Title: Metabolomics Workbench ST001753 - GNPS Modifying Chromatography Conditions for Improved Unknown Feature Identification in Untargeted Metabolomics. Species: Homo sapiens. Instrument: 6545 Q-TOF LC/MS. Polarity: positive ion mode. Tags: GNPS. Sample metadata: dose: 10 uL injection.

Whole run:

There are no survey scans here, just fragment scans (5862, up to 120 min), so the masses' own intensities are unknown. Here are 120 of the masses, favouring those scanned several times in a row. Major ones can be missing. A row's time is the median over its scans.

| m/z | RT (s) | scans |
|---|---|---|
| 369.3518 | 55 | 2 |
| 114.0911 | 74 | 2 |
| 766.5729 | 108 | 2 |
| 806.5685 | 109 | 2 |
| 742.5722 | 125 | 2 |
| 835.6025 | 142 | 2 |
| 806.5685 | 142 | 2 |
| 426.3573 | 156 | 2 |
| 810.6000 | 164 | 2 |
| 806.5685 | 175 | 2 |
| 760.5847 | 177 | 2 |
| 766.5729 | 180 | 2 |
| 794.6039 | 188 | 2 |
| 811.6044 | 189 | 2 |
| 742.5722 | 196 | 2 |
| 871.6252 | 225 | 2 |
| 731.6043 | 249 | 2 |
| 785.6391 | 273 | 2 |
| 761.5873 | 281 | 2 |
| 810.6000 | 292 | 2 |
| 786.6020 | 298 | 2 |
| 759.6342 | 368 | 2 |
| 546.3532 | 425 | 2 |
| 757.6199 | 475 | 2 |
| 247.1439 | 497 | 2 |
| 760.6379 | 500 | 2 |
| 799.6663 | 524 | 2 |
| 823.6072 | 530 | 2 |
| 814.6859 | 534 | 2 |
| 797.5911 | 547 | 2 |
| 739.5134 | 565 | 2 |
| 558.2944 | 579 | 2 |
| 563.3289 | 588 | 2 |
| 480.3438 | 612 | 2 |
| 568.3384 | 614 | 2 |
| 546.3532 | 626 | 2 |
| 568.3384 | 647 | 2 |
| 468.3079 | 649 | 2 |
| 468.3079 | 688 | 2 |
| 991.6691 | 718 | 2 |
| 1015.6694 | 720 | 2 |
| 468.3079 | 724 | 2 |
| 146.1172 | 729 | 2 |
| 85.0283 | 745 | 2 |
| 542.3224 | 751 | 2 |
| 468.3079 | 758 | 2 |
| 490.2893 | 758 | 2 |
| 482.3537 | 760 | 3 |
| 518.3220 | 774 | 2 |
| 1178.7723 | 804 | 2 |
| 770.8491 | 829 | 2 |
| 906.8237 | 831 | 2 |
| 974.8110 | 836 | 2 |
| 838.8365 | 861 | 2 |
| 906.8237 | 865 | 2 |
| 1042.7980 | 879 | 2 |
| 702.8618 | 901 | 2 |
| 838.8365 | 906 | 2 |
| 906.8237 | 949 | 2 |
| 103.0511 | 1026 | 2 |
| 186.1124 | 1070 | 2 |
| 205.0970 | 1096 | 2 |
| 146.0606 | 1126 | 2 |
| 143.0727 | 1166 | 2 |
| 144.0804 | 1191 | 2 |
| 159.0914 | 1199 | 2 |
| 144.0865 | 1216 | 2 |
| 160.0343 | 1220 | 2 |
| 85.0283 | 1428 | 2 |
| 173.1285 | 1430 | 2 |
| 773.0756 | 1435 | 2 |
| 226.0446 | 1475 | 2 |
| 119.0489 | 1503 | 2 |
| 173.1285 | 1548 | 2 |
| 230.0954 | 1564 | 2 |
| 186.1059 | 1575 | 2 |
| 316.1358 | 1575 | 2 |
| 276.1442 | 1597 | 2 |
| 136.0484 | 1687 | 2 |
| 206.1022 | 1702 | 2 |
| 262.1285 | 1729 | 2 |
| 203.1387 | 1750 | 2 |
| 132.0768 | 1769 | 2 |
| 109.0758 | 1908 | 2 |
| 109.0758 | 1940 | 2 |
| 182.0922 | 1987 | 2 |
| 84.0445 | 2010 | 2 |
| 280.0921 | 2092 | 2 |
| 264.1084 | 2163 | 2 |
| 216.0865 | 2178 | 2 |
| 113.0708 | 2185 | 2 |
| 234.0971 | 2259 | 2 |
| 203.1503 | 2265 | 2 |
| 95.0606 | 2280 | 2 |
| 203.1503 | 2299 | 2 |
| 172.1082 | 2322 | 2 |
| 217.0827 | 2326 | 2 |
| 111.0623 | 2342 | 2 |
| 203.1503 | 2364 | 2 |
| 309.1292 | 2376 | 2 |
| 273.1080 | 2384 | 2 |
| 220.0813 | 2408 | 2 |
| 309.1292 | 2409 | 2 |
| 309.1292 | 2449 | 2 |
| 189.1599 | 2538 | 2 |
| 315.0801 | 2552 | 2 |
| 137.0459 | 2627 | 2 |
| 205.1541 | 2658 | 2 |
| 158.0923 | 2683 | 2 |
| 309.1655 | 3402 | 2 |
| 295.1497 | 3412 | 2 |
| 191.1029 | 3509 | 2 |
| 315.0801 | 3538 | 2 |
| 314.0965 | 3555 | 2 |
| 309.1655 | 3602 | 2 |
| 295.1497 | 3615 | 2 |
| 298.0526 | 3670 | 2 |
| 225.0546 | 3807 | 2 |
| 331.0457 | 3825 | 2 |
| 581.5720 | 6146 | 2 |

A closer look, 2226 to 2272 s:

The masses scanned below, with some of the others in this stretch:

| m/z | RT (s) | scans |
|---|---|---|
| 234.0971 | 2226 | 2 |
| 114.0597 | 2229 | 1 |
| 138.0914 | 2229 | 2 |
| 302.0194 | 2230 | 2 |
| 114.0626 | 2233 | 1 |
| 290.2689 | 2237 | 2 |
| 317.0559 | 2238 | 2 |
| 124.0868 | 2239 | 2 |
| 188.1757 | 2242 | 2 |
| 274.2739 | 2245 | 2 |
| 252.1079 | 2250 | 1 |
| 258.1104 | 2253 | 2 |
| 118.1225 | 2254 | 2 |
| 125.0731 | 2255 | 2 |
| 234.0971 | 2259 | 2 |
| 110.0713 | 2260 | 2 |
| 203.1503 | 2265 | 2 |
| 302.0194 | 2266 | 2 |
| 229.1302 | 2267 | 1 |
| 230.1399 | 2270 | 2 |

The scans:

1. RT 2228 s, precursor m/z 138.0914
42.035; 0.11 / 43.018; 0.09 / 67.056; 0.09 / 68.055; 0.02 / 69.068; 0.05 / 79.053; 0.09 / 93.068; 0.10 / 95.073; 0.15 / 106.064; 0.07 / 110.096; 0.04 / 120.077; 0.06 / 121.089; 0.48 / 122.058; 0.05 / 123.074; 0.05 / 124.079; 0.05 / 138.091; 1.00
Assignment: Best ion formula, uncertain: C8H12NO+. This spectrum alone may not be enough to confirm it.
Peak assignments: m/z 138.091 precursor | m/z 121.089 C8H11N+• | m/z 110.096 C7H12N+ loss of CO | m/z 106.064 C7H8N+ loss of CH4O | m/z 43.018 C2H3O+ loss of C6H9N
Ranked candidates for C8H12NO [M]+: 1-hydroxy-3,4,5-trimethylpyridin-1-ium, Cc1c[n+](O)cc(C)c1C: 0.14 | 1-hydroxy-2,3,6-trimethylpyridin-1-ium, Cc1ccc(C)[n+](O)c1C: 0.12 | 1-hydroxy-2,3,4-trimethylpyridin-1-ium, Cc1cc[n+](O)c(C)c1C: 0.09 | 1-hydroxy-2,4,6-trimethylpyridin-1-ium, Cc1cc(C)[n+](O)c(C)c1: 0.08 | 1-hydroxy-2,4,5-trimethylpyridin-1-ium, Cc1cc(C)[n+](O)cc1C: 0.03 | something else: 0.54

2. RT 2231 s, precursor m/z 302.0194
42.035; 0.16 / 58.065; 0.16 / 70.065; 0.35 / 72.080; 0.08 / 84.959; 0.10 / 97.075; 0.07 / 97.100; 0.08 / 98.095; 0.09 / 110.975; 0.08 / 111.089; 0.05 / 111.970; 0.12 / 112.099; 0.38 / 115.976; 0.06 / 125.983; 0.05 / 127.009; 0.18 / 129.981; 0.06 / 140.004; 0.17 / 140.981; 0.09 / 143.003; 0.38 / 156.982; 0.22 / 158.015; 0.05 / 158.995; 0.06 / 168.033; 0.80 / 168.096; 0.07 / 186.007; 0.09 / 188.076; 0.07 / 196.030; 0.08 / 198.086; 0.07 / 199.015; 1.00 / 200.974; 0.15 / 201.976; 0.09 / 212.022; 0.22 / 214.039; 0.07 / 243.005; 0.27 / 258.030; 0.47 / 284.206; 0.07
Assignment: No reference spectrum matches. Formula: undetermined. Losses from the precursor: CO2 to 258.030. Small ions: 72.080 C4H10N+, 70.065 C4H8N+, 58.065 C3H8N+, 42.035 C2H4N+.

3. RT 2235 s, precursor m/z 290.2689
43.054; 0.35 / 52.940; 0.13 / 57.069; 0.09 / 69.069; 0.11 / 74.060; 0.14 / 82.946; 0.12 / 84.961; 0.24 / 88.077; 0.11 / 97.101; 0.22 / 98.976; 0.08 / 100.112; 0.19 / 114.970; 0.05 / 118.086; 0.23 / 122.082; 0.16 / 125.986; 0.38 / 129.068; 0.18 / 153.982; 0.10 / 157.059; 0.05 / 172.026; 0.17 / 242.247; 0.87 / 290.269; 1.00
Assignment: Best ion formula, uncertain: C16H36NO3+.
Peak assignments: m/z 290.269 precursor | m/z 242.247 C15H32NO+ loss of CH4O2 | m/z 122.082 C4H12NO3+ loss of C12H24 | m/z 118.086 C5H12NO2+ loss of C11H24O | m/z 100.112 C6H14N+ loss of C10H22O3 | m/z 97.101 C7H13+ | m/z 74.060 C3H8NO+ | m/z 69.069 C5H9+ | m/z 57.069 C4H9+ | m/z 43.054 C3H7+
Ranked candidates for C16H32O3 [M+NH4]+: 16-hydroxypalmitic acid, O=C(O)CCCCCCCCCCCCCCCO: 0.26 | hydroxyhexadecanoate, CCCCCCCCCCCCCCC(O)C(=O)O: 0.08 | 2-methoxypentadecanoic acid, CCCCCCCCCCCCCC(OC)C(=O)O: 0.06 | something else: 0.60

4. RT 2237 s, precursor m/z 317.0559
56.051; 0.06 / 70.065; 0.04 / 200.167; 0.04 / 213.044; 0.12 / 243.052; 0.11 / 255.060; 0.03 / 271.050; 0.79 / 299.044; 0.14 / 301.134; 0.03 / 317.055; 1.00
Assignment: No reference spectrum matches. Formula: undetermined. Losses from the precursor: H2O to 299.044, CH2O2 to 271.050.

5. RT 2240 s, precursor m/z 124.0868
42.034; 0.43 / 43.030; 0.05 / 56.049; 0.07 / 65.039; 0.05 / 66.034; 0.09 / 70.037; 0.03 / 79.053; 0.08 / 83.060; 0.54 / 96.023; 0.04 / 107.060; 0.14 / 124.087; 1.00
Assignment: Ion formula C6H10N3+; adduct and structure open. May be an in-source fragment.
Peak assignments: m/z 124.087 precursor | m/z 107.060 C6H7N2+ loss of NH3 | m/z 83.060 C4H7N2+ loss of C2H3N | m/z 66.034 C4H4N+ loss of C2H6N2 | m/z 65.039 C5H5+ loss of CH5N3 | m/z 56.049 C3H6N+ loss of C3H4N2 | m/z 42.034 C2H4N+ loss of C4H6N2

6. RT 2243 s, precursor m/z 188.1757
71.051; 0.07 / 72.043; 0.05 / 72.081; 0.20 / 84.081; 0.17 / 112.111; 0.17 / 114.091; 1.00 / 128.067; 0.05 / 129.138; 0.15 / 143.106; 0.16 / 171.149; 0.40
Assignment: Level 3: C9H21N3O | [M+H]+ | N8-Acetylspermidine or isomer | CC(O)=NCCCCNCCCN. Class: Carboximidic acids and derivatives.
Peak assignments: m/z 171.149 C9H19N2O+ loss of NH3 | m/z 114.091 C6H12NO+ loss of C3H10N2 | m/z 112.111 C7H14N+ loss of C2H8N2O | m/z 84.081 C5H10N+ loss of C4H12N2O | m/z 72.081 C4H10N+ loss of C5H12N2O | m/z 72.043 C3H6NO+ loss of C6H16N2

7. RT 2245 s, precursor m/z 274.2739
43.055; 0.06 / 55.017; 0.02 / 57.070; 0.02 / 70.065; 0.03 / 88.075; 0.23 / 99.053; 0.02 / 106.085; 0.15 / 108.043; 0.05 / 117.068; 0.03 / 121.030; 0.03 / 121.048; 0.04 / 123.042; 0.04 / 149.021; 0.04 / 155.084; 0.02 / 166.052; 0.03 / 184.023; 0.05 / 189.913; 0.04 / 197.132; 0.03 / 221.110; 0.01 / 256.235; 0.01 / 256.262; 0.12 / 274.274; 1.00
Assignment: Tentatively Lauryldiethanolamine, CCCCCCCCCCCCN(CCO)CCO or a related isomer (C16H35NO2, [M+H]+).

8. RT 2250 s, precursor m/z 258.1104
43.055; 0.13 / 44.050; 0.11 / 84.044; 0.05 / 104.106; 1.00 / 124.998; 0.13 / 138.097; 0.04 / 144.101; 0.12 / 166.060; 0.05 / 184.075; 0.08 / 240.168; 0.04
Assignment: Ion formula C8H21NO6P+; adduct and structure open. Class: Glycerophospholipids. A better scan would help confirm this.
Peak assignments: m/z 104.106 C5H14NO+ loss of C3H7O5P | m/z 84.044 C4H6NO+ | m/z 44.050 C2H6N+ | m/z 43.055 C3H7+

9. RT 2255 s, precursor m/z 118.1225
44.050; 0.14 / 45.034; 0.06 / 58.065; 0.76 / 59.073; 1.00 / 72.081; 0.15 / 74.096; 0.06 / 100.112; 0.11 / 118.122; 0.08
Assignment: Likely N,N-Diethylethanolamine, CCN(CC)CCO (C6H15NO, [M+H]+).
Peak assignments: m/z 118.122 precursor | m/z 100.112 C6H14N+ loss of H2O | m/z 74.096 C4H12N+ loss of C2H4O | m/z 72.081 C4H10N+ loss of C2H6O | m/z 58.065 C3H8N+ loss of C3H8O | m/z 45.034 C2H5O+ loss of C4H11N | m/z 44.050 C2H6N+ loss of C4H10O
Ranked candidates for C6H15NO [M+H]+: N,N-Diethylethanolamine, CCN(CC)CCO: 0.80 | something else: 0.20

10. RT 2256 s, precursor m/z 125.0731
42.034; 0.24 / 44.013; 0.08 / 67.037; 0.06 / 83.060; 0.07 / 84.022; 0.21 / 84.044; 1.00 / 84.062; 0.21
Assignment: Ion formula C6H9N2O+; adduct and structure open.
Peak assignments: m/z 84.044 C4H6NO+ loss of C2H3N | m/z 83.060 C4H7N2+ loss of C2H2O | m/z 44.013 CH2NO+ loss of C5H7N | m/z 42.034 C2H4N+ loss of C4H5NO

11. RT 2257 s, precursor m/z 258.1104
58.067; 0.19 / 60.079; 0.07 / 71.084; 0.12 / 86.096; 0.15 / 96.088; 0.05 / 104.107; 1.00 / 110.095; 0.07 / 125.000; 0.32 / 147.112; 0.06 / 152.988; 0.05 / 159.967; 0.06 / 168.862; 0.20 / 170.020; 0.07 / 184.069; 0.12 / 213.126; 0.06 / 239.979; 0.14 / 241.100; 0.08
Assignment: Ion formula C8H21NO6P+; adduct and structure open. Class: Glycerophospholipids.
Peak assignments: m/z 170.020 C3H9NO5P+ loss of C5H12O | m/z 125.000 C2H6O4P+ loss of C6H15NO2 | m/z 110.095 C7H12N+ | m/z 104.107 C5H14NO+ loss of C3H7O5P | m/z 86.096 C5H12N+ loss of C3H9O6P

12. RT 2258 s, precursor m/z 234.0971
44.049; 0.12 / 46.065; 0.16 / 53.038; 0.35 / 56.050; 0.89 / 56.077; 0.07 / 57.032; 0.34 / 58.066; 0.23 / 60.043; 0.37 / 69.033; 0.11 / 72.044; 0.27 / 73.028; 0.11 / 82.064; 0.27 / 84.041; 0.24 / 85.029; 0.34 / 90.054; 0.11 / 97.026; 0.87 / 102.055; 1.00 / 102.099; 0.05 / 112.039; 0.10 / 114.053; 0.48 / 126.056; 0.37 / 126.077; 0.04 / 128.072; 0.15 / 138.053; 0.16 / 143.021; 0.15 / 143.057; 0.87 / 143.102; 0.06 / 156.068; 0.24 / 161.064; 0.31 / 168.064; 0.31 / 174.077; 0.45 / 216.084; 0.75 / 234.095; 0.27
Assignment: Ion formula C9H16NO6+; adduct and structure open.
Peak assignments: m/z 234.095 precursor | m/z 143.021 C5H5NO4+• | m/z 112.039 C5H6NO2+ loss of C4H10O4 | m/z 102.055 C4H8NO2+ loss of C5H8O4 | m/z 90.054 C3H8NO2+ loss of C6H8O4 | m/z 85.029 C4H5O2+ loss of C5H11NO4 | m/z 82.064 C5H8N+ loss of C4H8O6 | m/z 73.028 C3H5O2+ loss of C6H11NO4 | m/z 72.044 C3H6NO+ loss of C6H10O5 | m/z 69.033 C4H5O+ loss of C5H11NO5 | m/z 58.066 C3H8N+ loss of C6H8O6 | m/z 56.050 C3H6N+ loss of C6H10O6 | m/z 53.038 C4H5+ loss of C5H11NO6 | m/z 46.065 C2H8N+ loss of C7H8O6 | m/z 44.049 C2H6N+ loss of C7H10O6

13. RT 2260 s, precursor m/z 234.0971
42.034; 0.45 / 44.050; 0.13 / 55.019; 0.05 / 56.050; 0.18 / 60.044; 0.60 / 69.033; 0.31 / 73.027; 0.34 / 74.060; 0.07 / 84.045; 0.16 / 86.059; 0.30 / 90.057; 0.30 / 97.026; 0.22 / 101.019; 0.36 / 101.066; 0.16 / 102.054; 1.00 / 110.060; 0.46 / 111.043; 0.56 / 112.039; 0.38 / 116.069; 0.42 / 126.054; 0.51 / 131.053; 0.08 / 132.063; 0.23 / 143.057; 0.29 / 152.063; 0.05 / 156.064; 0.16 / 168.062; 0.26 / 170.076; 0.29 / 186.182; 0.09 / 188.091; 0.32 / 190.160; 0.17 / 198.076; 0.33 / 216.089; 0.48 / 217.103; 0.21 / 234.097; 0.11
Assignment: Ion formula C9H16NO6+; adduct and structure open.
Peak assignments: m/z 234.097 precursor | m/z 198.076 C9H12NO4+ loss of 2 H2O | m/z 188.091 C8H14NO4+ loss of CH2O2 | m/z 126.054 C6H8NO2+ loss of C3H8O4 | m/z 112.039 C5H6NO2+ loss of C4H10O4 | m/z 111.043 C6H7O2+ loss of C3H9NO4 | m/z 110.060 C6H8NO+ loss of C3H8O5 | m/z 102.054 C4H8NO2+ loss of C5H8O4 | m/z 86.059 C4H8NO+ loss of C5H8O5 | m/z 84.045 C4H6NO+ loss of C5H10O5 | m/z 74.060 C3H8NO+ loss of C6H8O5 | m/z 69.033 C4H5O+ loss of C5H11NO5 | m/z 60.044 C2H6NO+ loss of C7H10O5 | m/z 56.050 C3H6N+ loss of C6H10O6 | m/z 44.050 C2H6N+ loss of C7H10O6 | m/z 42.034 C2H4N+ loss of C7H12O6

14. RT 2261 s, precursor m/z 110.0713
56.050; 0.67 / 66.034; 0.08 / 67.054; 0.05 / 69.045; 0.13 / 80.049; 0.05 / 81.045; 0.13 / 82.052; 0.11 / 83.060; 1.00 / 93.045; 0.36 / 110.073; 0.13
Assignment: Ion formula C5H8N3+; adduct and structure open. May be an in-source fragment.
Peak assignments: m/z 93.045 C5H5N2+ loss of NH3 | m/z 83.060 C4H7N2+ loss of HCN | m/z 81.045 C4H5N2+ loss of CH3N | m/z 69.045 C3H5N2+ loss of C2H3N | m/z 66.034 C4H4N+ loss of CH4N2 | m/z 56.050 C3H6N+ loss of C2H2N2

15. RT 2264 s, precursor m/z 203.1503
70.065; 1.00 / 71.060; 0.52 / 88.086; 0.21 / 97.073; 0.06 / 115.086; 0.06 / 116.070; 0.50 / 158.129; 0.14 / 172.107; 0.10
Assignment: Level 2: Symmetric dimethylarginine | C8H18N4O2 | [M+H]+ | C(=NC)(NC)NCCCC(N)C(=O)O Could also be N,N-dimethylarginine (CN(C)C(=N)NCCCC(N)C(=O)O).
Peak assignments: m/z 172.107 C7H14N3O2+ loss of CH5N | m/z 158.129 C7H16N3O+ loss of CH3NO | m/z 116.070 C5H10NO2+ loss of C3H9N3 | m/z 115.086 C5H11N2O+ loss of C3H8N2O | m/z 88.086 C3H10N3+ loss of C5H9NO2 | m/z 71.060 C3H7N2+ loss of C5H12N2O2 | m/z 70.065 C4H8N+ loss of C4H11N3O2

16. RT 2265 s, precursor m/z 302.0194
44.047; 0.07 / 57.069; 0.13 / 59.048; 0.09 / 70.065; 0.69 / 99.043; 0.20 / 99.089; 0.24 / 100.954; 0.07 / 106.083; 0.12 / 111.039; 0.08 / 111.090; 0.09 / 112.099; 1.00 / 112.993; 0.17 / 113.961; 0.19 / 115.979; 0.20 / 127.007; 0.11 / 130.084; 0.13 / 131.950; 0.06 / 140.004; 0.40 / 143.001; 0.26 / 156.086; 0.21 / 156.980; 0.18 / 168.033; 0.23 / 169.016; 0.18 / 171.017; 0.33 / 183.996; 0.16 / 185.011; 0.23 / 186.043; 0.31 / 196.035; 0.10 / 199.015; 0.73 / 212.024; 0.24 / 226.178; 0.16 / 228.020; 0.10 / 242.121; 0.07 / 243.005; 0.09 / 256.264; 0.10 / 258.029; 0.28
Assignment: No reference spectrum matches. Formula: undetermined. Losses from the precursor: CO2 to 258.029, C2H2O3 to 228.020. Small ions: 70.065 C4H8N+, 57.069 C4H9+.

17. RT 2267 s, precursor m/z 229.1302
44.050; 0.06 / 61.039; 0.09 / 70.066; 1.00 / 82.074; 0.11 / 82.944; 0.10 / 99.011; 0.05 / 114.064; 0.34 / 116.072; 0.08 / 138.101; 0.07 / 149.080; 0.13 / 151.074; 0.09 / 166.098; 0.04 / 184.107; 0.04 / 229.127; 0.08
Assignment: Likely formula C9H16N4O3 ([M+H]+, ion C9H17N4O3+). A better scan would help confirm this.
Peak assignments: m/z 229.127 precursor | m/z 70.066 C4H8N+ loss of C5H9N3O3 | m/z 44.050 C2H6N+ loss of C7H11N3O3
Ranked candidates for C9H16N4O3 [M+H]+: CC1NC(=NCCCC(N)C(=O)O)N=C1O: 0.12 | something else: 0.88

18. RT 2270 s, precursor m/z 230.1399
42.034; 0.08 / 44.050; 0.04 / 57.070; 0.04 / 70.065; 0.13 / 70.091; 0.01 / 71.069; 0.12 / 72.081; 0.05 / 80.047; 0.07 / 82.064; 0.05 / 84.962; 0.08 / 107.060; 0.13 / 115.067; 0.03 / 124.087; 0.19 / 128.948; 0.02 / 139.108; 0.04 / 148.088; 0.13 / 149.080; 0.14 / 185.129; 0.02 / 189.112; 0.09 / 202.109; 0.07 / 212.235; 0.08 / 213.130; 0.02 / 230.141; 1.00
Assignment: Ion formula C12H16N5+; adduct and structure open. A better scan would help confirm this.

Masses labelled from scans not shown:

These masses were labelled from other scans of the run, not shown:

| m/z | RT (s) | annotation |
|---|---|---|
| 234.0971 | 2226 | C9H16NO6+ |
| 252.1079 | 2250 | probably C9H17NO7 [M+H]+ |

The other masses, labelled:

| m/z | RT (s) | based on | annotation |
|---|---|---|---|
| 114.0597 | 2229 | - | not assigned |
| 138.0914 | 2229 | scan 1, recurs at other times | tentatively C8H12NO+ (perhaps background, or a peak's tail) |
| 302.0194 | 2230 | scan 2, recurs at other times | not assigned (perhaps background, or a peak's tail) |
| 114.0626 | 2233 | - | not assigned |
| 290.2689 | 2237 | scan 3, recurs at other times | tentatively C16H36NO3+ (perhaps background, or a peak's tail) |
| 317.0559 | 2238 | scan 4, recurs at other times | not assigned (perhaps background, or a peak's tail) |
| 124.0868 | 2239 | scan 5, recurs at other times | C6H10N3+ (perhaps background, or a peak's tail) |
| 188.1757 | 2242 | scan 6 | tentatively N8-Acetylspermidine or an isomer, C9H21N3O [M+H]+ |
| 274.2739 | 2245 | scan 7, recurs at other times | tentatively Lauryldiethanolamine or an isomer, C16H35NO2 [M+H]+, usually a lab contaminant (perhaps background, or a peak's tail) |
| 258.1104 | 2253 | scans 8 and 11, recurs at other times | probably C8H21NO6P+ (perhaps background, or a peak's tail) |
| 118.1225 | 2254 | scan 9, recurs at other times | likely N,N-Diethylethanolamine, C6H15NO [M+H]+, usually a lab contaminant (perhaps background, or a peak's tail) |
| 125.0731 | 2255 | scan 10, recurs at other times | C6H9N2O+ (perhaps background, or a peak's tail) |
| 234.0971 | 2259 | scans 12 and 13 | C9H16NO6+ |
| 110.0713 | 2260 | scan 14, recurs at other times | C5H8N3+ (perhaps background, or a peak's tail) |
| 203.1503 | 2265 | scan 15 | putatively Symmetric dimethylarginine or an isomer, C8H18N4O2 [M+H]+ |
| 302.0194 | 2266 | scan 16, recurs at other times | not assigned (perhaps background, or a peak's tail) |
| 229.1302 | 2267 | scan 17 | probably C9H16N4O3 [M+H]+ |
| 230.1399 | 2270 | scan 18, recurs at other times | probably C12H16N5+ (perhaps background, or a peak's tail) |